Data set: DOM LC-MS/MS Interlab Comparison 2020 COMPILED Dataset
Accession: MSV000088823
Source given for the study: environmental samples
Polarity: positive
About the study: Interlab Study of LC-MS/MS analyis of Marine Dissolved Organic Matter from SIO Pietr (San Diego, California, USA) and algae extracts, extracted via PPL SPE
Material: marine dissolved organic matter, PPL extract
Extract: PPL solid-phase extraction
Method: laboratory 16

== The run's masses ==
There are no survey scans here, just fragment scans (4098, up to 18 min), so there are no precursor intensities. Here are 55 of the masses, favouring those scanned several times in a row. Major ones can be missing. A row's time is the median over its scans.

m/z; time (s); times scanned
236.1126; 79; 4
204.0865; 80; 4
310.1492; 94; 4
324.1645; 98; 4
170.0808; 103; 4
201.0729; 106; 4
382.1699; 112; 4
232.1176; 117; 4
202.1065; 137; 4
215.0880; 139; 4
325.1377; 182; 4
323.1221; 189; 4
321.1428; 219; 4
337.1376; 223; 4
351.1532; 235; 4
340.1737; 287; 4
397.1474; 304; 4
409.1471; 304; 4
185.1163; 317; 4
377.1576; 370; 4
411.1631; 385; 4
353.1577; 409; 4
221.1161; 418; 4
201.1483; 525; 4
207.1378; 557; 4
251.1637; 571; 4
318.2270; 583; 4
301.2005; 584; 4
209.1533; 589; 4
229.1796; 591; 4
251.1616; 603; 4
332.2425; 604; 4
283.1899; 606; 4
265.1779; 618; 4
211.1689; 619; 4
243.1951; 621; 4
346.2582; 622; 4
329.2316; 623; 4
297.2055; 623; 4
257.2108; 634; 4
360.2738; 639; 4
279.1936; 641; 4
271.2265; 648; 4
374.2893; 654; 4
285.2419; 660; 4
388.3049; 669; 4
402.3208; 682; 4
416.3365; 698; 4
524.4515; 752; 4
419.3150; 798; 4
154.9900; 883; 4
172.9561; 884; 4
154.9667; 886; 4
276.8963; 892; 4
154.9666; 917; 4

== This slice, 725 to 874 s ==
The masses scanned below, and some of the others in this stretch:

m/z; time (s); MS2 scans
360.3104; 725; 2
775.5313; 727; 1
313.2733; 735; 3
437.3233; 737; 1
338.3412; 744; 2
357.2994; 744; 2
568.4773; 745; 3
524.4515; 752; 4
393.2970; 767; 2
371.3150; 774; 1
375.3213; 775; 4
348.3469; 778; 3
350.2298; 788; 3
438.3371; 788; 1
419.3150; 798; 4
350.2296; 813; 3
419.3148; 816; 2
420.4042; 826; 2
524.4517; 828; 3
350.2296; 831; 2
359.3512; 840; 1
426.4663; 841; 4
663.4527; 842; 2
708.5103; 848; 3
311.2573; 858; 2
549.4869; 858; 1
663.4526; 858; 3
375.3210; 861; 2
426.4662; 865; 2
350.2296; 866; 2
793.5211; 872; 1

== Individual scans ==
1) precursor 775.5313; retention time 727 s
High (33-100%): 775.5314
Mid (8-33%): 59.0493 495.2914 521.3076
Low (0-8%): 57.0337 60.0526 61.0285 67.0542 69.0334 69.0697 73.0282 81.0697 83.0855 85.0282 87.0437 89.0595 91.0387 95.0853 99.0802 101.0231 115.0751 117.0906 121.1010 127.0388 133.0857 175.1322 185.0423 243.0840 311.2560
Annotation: By mass alone: 117.0906 C6H13O2+, 91.0387 C3H7O3+, 85.0282 C4H5O2+, 59.0493 C3H7O+, 57.0337 C3H5O+. No confident formula. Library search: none.

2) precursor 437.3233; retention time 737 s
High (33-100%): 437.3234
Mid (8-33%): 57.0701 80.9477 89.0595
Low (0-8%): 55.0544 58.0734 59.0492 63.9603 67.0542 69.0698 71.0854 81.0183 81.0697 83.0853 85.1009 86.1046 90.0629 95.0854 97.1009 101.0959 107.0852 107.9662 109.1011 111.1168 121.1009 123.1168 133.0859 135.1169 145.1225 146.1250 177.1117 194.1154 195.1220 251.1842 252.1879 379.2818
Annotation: By mass alone: 95.0854 C7H11+, 89.0595 C4H9O2+, 85.1009 C6H13+, 71.0854 C5H11+, 57.0701 C4H9+. Possible markers: 89.0595 (polyethylene glycol unit). No confident formula. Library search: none.

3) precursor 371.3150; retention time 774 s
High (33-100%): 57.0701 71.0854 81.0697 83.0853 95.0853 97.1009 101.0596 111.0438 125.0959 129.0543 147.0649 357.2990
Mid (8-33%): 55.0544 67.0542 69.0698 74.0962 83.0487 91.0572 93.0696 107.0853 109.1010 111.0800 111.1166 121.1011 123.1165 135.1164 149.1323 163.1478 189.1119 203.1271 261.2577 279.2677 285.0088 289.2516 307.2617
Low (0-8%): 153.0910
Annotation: Fragments: 357.2990 C21H41O4+, 147.0649 C6H11O4+, 129.0543 C6H9O3+, 97.1009 C7H13+. Likely formula C22H42O4 ([M+H]+, ion C22H43O4+).

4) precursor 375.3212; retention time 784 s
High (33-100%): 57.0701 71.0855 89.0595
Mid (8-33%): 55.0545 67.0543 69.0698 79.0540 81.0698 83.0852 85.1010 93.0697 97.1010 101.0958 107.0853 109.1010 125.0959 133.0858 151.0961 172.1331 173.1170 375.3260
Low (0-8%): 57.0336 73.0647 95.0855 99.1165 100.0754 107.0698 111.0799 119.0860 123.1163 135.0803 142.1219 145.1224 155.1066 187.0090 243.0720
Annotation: Tentative formulas, best first: C20H43N2O4+, score 0.65. If C20H43N2O4+: fragments: 109.1010 C8H13+, 71.0855 C5H11+, 57.0701 C4H9+. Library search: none. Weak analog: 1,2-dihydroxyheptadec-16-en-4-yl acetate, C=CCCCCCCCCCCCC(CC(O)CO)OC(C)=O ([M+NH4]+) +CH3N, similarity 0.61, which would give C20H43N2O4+.

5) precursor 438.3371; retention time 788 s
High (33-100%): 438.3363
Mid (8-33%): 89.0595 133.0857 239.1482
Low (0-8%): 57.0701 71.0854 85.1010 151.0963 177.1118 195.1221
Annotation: By mass alone: 151.0963 C6H15O4+, 133.0857 C6H13O3+, 89.0595 C4H9O2+, 71.0854 C5H11+, 57.0701 C4H9+. Possible markers: 133.0857 (polyethylene glycol unit), 89.0595 (polyethylene glycol unit). No confident formula. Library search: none.

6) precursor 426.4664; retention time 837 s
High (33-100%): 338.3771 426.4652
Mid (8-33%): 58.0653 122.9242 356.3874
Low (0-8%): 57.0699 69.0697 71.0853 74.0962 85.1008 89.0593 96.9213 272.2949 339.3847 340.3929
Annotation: Peaks explained: 356.3874 C23H50NO+, 340.3929 C23H50N+, 338.3771 C23H48N+, 71.0853 C5H11+, 58.0653 C3H8N+, 57.0699 C4H9+. Ion formula C28H60NO+; adduct and structure open.

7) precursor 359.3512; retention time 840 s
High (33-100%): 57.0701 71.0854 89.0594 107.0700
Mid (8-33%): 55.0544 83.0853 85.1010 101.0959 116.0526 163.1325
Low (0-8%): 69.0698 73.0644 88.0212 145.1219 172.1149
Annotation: Peaks explained: 107.0700 C4H11O3+, 57.0701 C4H9+. Ion formula C22H47O3+; adduct and structure open. Class: Organooxygen compounds.

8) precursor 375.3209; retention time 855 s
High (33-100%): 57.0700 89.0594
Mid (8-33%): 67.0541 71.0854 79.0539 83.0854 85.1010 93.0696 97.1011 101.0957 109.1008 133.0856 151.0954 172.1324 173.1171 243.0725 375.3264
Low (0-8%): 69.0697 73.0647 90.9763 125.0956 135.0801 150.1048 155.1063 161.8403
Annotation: Tentative formulas, best first: C20H43N2O4+, score 0.60. If C20H43N2O4+: fragments: 173.1171 C9H17O3+, 57.0700 C4H9+. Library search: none.

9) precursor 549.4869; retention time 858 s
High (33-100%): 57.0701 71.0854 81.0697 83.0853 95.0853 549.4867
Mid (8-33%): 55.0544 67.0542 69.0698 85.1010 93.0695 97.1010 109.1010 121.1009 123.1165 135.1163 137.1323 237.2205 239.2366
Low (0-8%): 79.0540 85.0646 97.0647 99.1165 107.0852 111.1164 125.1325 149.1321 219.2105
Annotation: Assigned ions: 95.0853 C7H11+, 81.0697 C6H9+, 57.0701 C4H9+. Ion formula C35H65O4+; adduct and structure open. Class: Glycerolipids.

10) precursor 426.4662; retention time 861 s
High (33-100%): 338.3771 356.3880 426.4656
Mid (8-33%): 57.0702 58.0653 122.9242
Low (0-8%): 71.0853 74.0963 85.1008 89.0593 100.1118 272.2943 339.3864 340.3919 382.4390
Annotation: Fragment formulas: 356.3880 C23H50NO+, 338.3771 C23H48N+, 58.0653 C3H8N+. Ion formula C28H60NO+; adduct and structure open.

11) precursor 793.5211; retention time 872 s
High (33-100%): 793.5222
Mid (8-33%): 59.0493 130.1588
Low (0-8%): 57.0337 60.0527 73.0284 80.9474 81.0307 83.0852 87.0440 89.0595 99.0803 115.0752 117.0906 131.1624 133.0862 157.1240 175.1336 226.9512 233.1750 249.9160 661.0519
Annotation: By mass alone: 130.1588 C8H20N+, 117.0906 C6H13O2+, 87.0440 C4H7O2+, 59.0493 C3H7O+, 57.0337 C3H5O+. No confident formula. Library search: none.

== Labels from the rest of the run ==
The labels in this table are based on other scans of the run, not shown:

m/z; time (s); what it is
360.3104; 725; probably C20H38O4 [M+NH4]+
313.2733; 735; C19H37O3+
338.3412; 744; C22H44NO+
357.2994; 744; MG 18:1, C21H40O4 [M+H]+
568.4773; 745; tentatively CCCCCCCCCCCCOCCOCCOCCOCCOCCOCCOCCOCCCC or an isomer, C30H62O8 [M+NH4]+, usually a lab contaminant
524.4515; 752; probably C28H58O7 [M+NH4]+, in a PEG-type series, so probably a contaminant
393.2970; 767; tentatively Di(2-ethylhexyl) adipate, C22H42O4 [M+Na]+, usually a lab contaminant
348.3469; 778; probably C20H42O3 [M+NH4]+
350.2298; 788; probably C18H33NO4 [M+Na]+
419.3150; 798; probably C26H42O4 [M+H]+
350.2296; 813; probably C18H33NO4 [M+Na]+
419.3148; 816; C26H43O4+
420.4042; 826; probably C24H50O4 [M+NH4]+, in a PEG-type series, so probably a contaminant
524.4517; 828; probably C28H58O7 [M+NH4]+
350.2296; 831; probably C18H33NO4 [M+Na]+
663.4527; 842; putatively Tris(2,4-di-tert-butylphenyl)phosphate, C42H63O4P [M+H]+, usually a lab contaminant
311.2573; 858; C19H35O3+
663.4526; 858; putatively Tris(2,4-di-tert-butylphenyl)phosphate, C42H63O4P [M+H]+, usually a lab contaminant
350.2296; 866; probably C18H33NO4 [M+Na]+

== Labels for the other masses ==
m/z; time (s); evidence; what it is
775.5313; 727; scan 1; no label
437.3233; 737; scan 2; no label
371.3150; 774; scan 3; probably C22H42O4 [M+H]+
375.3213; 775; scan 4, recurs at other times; no label (perhaps background, or a peak's tail)
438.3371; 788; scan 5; no label
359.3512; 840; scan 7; C22H47O3+
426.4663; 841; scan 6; C28H60NO+
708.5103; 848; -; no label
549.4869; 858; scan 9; C35H65O4+
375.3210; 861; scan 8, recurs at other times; no label (perhaps background, or a peak's tail)
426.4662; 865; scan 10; C28H60NO+
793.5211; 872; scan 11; no label